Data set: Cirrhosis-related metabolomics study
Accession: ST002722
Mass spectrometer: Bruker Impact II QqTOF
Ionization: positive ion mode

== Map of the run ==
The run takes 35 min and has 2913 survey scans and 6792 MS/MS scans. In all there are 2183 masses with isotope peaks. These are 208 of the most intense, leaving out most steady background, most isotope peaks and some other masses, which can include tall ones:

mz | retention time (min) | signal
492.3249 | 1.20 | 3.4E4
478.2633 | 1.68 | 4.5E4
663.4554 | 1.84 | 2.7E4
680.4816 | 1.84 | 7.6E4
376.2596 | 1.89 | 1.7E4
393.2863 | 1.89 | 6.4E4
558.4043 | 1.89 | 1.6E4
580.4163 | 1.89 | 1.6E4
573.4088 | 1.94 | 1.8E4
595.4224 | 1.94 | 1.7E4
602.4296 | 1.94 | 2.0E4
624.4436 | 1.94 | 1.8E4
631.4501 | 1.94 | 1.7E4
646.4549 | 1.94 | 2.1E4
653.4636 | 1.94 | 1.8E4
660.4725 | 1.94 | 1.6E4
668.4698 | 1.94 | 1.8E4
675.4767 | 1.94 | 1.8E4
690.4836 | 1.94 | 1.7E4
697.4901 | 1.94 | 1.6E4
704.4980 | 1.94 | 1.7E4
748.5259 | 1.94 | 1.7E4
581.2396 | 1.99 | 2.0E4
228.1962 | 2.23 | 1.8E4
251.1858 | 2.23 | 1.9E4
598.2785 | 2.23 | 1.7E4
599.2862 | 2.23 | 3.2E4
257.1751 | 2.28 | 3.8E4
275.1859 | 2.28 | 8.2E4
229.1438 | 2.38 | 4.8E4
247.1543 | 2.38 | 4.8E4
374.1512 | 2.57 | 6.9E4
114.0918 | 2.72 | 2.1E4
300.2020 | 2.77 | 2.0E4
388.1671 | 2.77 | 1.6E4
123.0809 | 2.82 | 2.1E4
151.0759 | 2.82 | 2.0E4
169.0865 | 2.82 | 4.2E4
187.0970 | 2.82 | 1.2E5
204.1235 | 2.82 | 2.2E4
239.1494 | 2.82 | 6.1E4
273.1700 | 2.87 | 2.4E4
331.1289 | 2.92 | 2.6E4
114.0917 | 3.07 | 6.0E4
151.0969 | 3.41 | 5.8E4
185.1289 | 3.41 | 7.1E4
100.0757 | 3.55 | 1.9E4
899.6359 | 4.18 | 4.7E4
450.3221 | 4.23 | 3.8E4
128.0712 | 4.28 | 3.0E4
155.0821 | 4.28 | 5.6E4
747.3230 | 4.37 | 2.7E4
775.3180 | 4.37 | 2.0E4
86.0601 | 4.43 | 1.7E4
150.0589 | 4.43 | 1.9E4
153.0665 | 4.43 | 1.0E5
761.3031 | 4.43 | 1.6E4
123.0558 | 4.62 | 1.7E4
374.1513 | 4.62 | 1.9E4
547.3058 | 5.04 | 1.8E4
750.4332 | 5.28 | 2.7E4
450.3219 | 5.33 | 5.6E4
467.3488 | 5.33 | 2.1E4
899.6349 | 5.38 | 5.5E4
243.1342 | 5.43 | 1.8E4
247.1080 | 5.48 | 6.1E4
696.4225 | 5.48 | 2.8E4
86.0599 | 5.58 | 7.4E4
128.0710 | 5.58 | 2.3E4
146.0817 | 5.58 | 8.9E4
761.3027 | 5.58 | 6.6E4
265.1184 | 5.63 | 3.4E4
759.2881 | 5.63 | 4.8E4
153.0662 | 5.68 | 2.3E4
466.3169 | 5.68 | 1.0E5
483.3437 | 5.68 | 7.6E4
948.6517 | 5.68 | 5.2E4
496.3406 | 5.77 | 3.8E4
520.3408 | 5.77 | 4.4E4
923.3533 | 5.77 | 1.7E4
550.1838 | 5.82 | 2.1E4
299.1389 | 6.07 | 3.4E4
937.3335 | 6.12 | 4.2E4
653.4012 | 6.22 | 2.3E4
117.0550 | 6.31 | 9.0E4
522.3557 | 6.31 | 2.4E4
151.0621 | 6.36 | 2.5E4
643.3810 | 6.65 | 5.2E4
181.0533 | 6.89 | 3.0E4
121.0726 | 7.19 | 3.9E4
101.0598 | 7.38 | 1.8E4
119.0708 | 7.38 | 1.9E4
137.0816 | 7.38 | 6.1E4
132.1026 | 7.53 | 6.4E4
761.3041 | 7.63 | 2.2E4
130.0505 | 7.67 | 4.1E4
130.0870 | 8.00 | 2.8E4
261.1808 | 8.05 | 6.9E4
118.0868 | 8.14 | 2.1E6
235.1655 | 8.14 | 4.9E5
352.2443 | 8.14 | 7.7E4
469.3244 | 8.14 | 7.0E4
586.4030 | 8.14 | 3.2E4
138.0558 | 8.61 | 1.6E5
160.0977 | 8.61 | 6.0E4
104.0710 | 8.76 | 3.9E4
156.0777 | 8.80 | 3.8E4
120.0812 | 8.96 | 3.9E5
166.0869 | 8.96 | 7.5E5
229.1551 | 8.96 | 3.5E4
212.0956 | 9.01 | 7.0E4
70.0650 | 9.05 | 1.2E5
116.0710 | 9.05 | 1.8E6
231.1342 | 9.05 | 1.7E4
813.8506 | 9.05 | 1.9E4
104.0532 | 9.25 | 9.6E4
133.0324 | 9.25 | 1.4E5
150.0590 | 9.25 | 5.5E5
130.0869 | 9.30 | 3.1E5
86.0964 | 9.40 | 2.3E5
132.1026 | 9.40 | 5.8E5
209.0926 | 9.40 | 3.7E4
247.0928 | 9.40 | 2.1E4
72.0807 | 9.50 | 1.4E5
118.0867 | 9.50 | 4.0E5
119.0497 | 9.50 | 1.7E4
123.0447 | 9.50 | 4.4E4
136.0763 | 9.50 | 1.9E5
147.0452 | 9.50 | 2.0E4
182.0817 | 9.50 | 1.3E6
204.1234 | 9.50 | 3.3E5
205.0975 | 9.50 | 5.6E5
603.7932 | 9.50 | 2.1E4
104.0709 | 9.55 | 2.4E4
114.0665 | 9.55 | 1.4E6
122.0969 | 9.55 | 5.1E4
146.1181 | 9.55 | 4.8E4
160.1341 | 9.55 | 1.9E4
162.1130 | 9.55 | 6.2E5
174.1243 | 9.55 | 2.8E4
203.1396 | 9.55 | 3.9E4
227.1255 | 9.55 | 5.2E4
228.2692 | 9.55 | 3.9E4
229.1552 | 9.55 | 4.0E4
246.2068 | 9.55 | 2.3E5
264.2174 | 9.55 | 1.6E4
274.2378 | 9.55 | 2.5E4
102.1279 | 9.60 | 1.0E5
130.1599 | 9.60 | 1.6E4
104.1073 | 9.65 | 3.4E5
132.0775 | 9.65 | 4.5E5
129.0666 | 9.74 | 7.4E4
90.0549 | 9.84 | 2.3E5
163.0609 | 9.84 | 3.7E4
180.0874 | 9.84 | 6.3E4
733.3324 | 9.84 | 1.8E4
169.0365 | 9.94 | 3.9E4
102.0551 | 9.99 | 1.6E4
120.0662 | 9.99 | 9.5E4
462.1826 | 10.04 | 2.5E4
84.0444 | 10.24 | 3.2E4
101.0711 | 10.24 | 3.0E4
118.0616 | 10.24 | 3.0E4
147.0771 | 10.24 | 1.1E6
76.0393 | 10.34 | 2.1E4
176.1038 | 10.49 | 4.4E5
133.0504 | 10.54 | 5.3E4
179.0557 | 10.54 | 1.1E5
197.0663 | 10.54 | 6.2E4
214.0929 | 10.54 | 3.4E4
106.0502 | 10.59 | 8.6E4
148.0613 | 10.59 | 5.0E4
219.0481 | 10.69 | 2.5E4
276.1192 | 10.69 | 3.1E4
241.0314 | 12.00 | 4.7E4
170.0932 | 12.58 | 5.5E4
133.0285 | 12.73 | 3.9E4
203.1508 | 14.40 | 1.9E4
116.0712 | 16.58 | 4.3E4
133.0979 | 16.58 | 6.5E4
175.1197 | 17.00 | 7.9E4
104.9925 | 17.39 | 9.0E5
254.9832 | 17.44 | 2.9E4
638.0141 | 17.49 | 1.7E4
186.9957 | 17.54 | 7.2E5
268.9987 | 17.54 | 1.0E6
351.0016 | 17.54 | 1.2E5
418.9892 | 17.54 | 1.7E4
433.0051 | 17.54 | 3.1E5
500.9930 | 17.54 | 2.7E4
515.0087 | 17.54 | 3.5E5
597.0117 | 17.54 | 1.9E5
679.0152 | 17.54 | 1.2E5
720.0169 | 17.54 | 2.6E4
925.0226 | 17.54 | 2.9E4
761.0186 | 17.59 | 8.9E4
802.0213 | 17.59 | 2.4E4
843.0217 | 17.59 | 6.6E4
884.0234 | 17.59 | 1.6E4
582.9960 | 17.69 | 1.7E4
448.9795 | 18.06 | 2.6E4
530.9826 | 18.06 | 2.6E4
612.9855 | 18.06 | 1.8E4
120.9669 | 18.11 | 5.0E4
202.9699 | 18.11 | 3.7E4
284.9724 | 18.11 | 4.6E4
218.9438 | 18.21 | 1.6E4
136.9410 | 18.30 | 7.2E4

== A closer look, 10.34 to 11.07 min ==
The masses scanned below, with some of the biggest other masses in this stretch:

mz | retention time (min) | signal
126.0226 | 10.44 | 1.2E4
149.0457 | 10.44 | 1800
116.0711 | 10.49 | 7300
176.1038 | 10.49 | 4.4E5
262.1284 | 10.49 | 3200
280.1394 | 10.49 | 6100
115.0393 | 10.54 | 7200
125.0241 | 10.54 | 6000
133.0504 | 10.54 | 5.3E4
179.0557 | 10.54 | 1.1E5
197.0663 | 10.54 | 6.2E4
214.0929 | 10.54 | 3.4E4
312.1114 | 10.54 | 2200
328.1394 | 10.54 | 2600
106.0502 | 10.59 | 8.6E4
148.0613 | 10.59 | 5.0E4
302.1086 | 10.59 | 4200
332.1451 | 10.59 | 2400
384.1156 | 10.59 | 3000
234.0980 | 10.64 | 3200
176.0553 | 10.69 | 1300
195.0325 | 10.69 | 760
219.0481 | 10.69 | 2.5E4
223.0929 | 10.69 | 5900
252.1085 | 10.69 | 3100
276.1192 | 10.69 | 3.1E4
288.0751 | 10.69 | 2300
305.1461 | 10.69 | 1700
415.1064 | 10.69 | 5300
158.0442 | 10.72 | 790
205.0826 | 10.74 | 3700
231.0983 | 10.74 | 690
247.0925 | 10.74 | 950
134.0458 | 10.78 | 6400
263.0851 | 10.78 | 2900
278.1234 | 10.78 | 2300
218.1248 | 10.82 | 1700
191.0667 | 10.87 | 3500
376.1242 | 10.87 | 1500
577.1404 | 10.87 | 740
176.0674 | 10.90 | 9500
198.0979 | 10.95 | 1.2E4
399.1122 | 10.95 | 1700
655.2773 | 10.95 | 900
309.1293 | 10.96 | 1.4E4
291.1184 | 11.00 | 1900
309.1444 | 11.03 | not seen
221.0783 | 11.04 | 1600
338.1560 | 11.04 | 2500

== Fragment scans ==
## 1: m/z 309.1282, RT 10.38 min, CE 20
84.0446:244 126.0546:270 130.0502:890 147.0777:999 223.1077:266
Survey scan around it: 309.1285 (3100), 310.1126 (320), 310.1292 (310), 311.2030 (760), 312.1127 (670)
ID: C11H21N2O8+; most likely C11H20N2O8 as [M+H]+. No structure assigned. Likely class: Carboxylic acids and derivatives. This scan alone may not settle the call.
Chance of each structure for C11H20N2O8 [M+H]+:
NC(=O)CCC(NCC1(O)OCC(O)C(O)C1O)C(=O)O 0.11
NC(=O)CCC(NCC(=O)C(O)C(O)C(O)CO)C(=O)O 0.09
NC(=O)CCC(NC(C=O)C(O)C(O)C(O)CO)C(=O)O (in silico) 0.08
NC(=O)CCC(NC1OC(CO)C(O)C(O)C1O)C(=O)O 0.05
something else 0.67

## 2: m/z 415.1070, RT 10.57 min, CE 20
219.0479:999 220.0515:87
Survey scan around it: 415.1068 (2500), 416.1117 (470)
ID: Ranked ion formulas (unconfirmed): C19H19N4O5S+ 0.11. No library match.

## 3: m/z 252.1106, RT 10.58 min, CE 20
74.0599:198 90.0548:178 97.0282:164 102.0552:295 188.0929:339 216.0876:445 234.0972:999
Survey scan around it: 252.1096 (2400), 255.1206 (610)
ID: Fragments: 234.0972 C9H16NO6+, 216.0876 C9H14NO5+, 188.0929 C8H14NO4+. C9H18NO7+; most likely C9H17NO7 as [M+H]+. No structure assigned. Likely class: Carboxylic acids and derivatives.
Chance of each structure for C9H17NO7 [M+H]+:
N-(1-Deoxy-1-fructosyl)alanine, CC(NCC1(O)OC(CO)C(O)C1O)C(=O)O 0.21
N-(1-deoxy-fructopyranos-1-yl)-alanine betaine, CC(NCC1(O)OCC(O)C(O)C1O)C(=O)O 0.16
CC(NC(C=O)C(O)C(O)C(O)CO)C(=O)O 0.14
CC(NCC(=O)C(O)C(O)C(O)CO)C(=O)O 0.04
something else 0.45

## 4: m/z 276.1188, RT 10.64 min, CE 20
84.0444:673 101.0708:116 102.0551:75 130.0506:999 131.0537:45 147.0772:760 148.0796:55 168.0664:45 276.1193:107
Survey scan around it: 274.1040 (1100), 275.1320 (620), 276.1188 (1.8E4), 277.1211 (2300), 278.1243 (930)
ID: Assigned product ions: 147.0772 C5H11N2O3+, 130.0506 C5H8NO3+, 84.0444 C4H6NO+. Composition C10H18N3O6+; not identified further. Likely class: Carboxylic acids and derivatives.

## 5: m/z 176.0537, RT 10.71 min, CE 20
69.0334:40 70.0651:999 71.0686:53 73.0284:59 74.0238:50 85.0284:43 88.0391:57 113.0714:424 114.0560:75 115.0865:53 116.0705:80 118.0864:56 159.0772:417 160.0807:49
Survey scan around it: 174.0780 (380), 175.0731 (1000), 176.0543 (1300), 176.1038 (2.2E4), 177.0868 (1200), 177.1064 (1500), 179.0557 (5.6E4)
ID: Small ions: 116.0705 C5H10NO2+, 88.0391 C3H6NO2+, 74.0238 C2H4NO2+, 73.0284 C3H5O2+, 70.0651 C4H8N+. No confident formula. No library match. The spectrum may be mixed.

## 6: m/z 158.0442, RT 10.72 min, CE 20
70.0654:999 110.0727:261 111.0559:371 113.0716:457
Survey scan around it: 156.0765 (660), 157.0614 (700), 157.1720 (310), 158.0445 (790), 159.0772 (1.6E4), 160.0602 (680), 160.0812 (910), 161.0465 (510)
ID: Composition C6H8NO4+; not identified further. This scan alone may not settle the call. Much of the strong signal is not assigned to this ion.

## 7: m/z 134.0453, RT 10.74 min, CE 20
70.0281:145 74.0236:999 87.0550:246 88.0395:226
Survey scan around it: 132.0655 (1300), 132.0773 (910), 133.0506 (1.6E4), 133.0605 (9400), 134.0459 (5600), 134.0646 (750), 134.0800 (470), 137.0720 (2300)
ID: Fragments: 88.0395 C3H6NO2+, 74.0236 C2H4NO2+, 70.0281 C3H4NO+. Aspartic acid, NC(CC(=O)O)C(=O)O; C4H7NO4, [M+H]+. No standard was run. Likely class: Carboxylic acids and derivatives.
Chance of each structure for C4H7NO4 [M+H]+:
Aspartic acid, NC(CC(=O)O)C(=O)O 0.92
something else 0.08

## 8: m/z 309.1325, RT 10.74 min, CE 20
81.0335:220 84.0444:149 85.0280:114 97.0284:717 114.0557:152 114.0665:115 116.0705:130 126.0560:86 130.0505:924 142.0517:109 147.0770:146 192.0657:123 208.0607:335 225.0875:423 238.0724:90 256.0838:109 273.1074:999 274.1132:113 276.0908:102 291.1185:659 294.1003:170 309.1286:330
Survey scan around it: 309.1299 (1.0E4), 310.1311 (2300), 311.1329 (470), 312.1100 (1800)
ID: Assigned ions: 273.1074 C11H17N2O6+, 130.0505 C5H8NO3+, 97.0284 C5H5O2+. C11H21N2O8+; most likely C11H20N2O8 as [M+H]+. No structure assigned.

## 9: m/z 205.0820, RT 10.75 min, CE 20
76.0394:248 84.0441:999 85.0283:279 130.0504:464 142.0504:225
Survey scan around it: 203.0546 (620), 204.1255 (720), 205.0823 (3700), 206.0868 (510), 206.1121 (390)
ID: Assigned ions: 130.0504 C5H8NO3+, 85.0283 C4H5O2+, 84.0441 C4H6NO+. C7H13N2O5+; most likely C7H12N2O5 as [M+H]+. No structure assigned. Likely class: Carboxylic acids and derivatives.

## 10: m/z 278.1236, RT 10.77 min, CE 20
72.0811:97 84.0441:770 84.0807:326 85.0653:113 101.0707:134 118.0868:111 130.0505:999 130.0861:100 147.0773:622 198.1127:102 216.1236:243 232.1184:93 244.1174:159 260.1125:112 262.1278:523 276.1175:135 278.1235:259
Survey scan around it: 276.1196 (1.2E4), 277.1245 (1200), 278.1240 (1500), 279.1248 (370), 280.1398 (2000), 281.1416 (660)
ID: Precursor loses H2O to 260.1125. Small ions: 130.0505 C5H8NO3+, 118.0868 C5H12NO2+, 101.0707 C4H9N2O+, 84.0807 C5H10N+, 72.0811 C4H10N+. No confident formula. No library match.

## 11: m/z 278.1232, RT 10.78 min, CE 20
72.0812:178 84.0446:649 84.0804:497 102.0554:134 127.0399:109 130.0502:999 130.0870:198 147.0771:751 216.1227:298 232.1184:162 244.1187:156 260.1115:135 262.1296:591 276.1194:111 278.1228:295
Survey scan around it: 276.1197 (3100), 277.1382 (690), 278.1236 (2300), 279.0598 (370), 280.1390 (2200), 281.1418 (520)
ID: Precursor loses H2O to 260.1115, CH2O2 to 232.1184. Small ions: 102.0554 C4H8NO2+, 84.0804 C5H10N+, 72.0812 C4H10N+. No confident formula. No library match.

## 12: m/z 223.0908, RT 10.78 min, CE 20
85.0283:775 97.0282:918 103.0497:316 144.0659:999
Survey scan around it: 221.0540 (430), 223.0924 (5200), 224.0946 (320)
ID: Peaks explained: 144.0659 C6H10NO3+, 97.0282 C5H5O2+. C7H15N2O6+; most likely C7H14N2O6 as [M+H]+. No structure assigned. Likely class: Organooxygen compounds.
Chance of each structure for C7H14N2O6 [M+H]+:
NC(=O)NC1OC(CO)C(O)C(O)C1O 0.39
something else 0.61

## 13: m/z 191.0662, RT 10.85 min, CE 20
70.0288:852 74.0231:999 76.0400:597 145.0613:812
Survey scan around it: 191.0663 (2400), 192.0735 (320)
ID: Precursor loses CH2O2 to 145.0613. Peaks explained: 145.0613 C5H9N2O3+, 74.0231 C2H4NO2+, 70.0288 C3H4NO+. Tentatively H-ASP(GLY-OH)-OH, NC(CC(=O)NCC(=O)O)C(=O)O (C6H10N2O5, [M+H]+). Likely class: Carboxylic acids and derivatives.
Chance of each structure for C6H10N2O5 [M+H]+:
H-ASP(GLY-OH)-OH, NC(CC(=O)NCC(=O)O)C(=O)O 0.58
NC(CC(=O)O)C(=O)NCC(=O)O 0.08
something else 0.34

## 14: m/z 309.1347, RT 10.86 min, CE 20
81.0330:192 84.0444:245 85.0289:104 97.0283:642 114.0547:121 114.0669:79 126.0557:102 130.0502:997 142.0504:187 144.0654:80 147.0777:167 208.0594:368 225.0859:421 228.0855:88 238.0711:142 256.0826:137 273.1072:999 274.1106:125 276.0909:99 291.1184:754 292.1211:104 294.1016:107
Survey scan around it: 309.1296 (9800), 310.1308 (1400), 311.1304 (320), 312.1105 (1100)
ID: Small ions: 142.0504 C6H8NO3+, 85.0289 C4H5O2+. No confident formula. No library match.

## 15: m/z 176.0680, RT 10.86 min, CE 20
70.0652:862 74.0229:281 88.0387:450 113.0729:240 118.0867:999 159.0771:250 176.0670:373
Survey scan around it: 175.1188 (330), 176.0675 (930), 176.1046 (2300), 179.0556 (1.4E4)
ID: Small ions: 88.0387 C3H6NO2+, 74.0229 C2H4NO2+, 70.0652 C4H8N+. No confident formula. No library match. The spectrum may be mixed.

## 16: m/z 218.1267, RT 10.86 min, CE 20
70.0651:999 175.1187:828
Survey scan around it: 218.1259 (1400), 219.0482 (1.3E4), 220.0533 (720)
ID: Fragments: 175.1187 C6H15N4O2+, 70.0651 C4H8N+. Composition C7H16N5O3+; not identified further. Likely class: Carboxylic acids and derivatives.

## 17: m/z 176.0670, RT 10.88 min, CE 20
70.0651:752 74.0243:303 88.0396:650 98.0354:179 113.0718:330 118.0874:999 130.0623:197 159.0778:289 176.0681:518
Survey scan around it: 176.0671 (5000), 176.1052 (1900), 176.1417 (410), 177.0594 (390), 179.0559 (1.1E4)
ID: Precursor loses CH2O2 to 130.0623. Tentative composition C5H10N3O4+. This spectrum alone may not be enough to confirm it.
Chance of each structure for C5H9N3O4 [M+H]+:
Guanidinosuccinate, N=C(N)NC(CC(=O)O)C(=O)O 0.31
something else 0.69

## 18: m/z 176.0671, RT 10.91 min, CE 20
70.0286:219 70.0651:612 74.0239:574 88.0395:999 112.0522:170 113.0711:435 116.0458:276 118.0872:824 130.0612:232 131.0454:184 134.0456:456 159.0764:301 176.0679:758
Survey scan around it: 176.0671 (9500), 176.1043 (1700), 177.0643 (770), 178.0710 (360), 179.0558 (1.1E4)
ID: Precursor loses CH3NO to 131.0454, CH2O2 to 130.0612, C2H4O2 to 116.0458, CH2O2 + H2O to 112.0522. Tentative composition C5H10N3O4+. This spectrum alone may not be enough to confirm it.
Chance of each structure for C5H9N3O4 [M+H]+:
Guanidinosuccinate, N=C(N)NC(CC(=O)O)C(=O)O 0.32
something else 0.68

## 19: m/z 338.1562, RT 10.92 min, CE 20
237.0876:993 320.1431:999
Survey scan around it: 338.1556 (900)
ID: Composition C12H24N3O8+; not identified further. This scan alone may not settle the call.

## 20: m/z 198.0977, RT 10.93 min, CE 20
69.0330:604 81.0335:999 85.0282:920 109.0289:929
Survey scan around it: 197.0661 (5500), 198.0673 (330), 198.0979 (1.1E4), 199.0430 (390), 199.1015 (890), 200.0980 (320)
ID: Fragment formulas: 109.0289 C6H5O2+, 85.0282 C4H5O2+, 81.0335 C5H5O+, 69.0330 C4H5O+. Tentative composition C6H16NO6+.
Chance of each structure for C6H12O6 [M+NH4]+:
myo-Inositol, OC1C(O)C(O)C(O)C(O)C1O 0.38
something else 0.62

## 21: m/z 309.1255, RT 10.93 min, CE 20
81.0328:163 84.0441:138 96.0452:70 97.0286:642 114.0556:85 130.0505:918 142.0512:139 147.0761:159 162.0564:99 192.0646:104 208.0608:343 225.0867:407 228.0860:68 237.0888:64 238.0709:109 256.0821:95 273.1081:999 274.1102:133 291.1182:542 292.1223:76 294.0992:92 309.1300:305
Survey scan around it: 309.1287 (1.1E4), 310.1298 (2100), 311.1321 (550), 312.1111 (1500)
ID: Small ions: 147.0761 C5H11N2O3+, 130.0505 C5H8NO3+, 114.0556 C5H8NO2+. No confident formula. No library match.

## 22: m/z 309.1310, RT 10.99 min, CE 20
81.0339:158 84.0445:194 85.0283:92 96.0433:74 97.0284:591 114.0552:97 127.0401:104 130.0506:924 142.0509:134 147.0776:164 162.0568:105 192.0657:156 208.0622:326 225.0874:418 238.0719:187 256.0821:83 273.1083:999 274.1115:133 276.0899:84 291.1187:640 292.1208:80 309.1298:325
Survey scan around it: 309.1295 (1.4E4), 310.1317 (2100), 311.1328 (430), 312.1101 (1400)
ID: Fragment formulas: 273.1083 C11H17N2O6+, 130.0506 C5H8NO3+. C11H21N2O8+; most likely C11H20N2O8 as [M+H]+. No structure assigned. Likely class: Carboxylic acids and derivatives.
Chance of each structure for C11H20N2O8 [M+H]+:
NC(=O)CCC(NCC(=O)C(O)C(O)C(O)CO)C(=O)O 0.45
NC(=O)CCC(NC(C=O)C(O)C(O)C(O)CO)C(=O)O (in silico) 0.03
something else 0.52

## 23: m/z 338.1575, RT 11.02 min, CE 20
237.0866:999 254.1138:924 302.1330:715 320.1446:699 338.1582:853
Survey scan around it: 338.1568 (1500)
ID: C12H24N3O8+; most likely C12H23N3O8 as [M+H]+. No structure assigned. This scan alone may not settle the call.
Chance of each structure for C12H23N3O8 [M+H]+:
NC(=O)NCCCC(NCC(=O)C(O)C(O)C(O)CO)C(=O)O (in silico) 0.11
NC(=O)NCCCC(NCC1(O)OC(CO)C(O)C1O)C(=O)O (in silico) 0.03
something else 0.86

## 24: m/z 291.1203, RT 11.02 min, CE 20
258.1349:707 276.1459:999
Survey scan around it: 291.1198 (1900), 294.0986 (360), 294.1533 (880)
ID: This mass peaks at the same time as that of scan 8, which has this ion among its fragments, so it may be a piece formed before the scan. From this scan alone: Tentative composition C11H19N2O7+. Another ion of the same compound would help confirm this. Much of the strong signal is not assigned to this ion.

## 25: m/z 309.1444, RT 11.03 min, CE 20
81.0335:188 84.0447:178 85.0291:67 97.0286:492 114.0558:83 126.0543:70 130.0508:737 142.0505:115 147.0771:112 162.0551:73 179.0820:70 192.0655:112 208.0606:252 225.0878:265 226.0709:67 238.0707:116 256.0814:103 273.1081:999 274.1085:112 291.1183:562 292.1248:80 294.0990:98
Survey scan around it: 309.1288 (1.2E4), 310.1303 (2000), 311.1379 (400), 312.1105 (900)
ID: Small ions: 142.0505 C6H8NO3+, 114.0558 C5H8NO2+, 85.0291 C4H5O2+, 84.0447 C4H6NO+. No confident formula. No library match.

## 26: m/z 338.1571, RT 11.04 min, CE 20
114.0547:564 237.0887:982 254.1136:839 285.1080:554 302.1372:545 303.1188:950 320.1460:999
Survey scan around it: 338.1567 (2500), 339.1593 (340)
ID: Fragments: 320.1460 C12H22N3O7+, 303.1188 C12H19N2O7+, 254.1136 C11H16N3O4+, 237.0887 C11H13N2O4+. C12H24N3O8+; most likely C12H23N3O8 as [M+H]+. No structure assigned.
Chance of each structure for C12H23N3O8 [M+H]+:
NC(=O)NCCCC(NCC(=O)C(O)C(O)C(O)CO)C(=O)O (in silico) 0.12
NC(=O)NCCCC(NCC1(O)OC(CO)C(O)C1O)C(=O)O (in silico) 0.03
something else 0.85

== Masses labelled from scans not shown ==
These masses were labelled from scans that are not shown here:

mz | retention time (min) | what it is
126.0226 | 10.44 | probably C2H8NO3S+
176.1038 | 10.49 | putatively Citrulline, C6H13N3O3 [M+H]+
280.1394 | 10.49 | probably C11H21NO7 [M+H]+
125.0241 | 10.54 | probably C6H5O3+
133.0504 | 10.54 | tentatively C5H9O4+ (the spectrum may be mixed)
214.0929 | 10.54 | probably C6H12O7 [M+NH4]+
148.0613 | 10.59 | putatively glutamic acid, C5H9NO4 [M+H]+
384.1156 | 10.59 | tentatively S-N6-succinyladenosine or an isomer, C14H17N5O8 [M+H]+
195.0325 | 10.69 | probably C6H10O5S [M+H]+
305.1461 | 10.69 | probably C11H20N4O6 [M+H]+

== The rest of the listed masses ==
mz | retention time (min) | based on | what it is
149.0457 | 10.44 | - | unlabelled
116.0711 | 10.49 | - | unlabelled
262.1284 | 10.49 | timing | probably [M+H-H2O]+ of the molecule that gives 280.1394 (C11H21NO7)
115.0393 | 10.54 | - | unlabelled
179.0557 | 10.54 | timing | probably [M+H-H2O]+ of the molecule that gives 214.0929 (C6H12O7)
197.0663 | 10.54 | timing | probably [M+H]+ of the molecule that gives 214.0929 (C6H12O7)
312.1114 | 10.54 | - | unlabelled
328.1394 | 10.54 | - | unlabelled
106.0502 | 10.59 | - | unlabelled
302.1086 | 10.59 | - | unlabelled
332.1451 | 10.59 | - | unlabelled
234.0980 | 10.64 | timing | probably [M+H-H2O]+ of the molecule that gives 252.1085 (C9H17NO7)
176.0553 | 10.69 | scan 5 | unlabelled
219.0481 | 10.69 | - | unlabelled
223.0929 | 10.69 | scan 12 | probably C7H14N2O6 [M+H]+
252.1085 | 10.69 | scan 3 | probably C9H17NO7 [M+H]+
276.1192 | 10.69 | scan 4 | C10H18N3O6+
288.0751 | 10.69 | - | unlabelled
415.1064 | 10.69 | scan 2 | unlabelled
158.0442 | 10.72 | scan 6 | probably C6H8NO4+ (the spectrum may be mixed)
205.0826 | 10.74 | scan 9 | probably C7H12N2O5 [M+H]+
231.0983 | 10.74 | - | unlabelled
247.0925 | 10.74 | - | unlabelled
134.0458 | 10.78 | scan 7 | Aspartic acid, C4H7NO4 [M+H]+
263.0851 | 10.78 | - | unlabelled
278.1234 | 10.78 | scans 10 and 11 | unlabelled
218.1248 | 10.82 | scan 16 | C7H16N5O3+
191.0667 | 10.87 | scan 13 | tentatively H-ASP(GLY-OH)-OH, C6H10N2O5 [M+H]+
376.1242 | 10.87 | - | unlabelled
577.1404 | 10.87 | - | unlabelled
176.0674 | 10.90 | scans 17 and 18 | tentatively C5H10N3O4+
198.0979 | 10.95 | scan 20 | tentatively C6H16NO6+
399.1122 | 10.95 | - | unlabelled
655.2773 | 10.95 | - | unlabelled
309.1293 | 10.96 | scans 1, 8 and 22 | probably C11H20N2O8 [M+H]+
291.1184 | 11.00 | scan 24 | tentatively C11H19N2O7+ (the spectrum may be mixed)
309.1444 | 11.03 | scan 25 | unlabelled
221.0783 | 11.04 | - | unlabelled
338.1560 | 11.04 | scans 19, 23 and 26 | probably C12H23N3O8 [M+H]+

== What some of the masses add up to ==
- At 10.49 min, 2 masses probably come from one molecule, C11H21NO7: 280.1394 [M+H]+ and 262.1284 [M+H-H2O]+.
- At 10.54 min, 3 masses probably come from one molecule, C6H12O7: 214.0929 [M+NH4]+, 197.0663 [M+H]+ and 179.0557 [M+H-H2O]+.
- At 10.69 min, 2 masses probably come from one molecule, C9H17NO7: 252.1085 [M+H]+ and 234.0980 [M+H-H2O]+.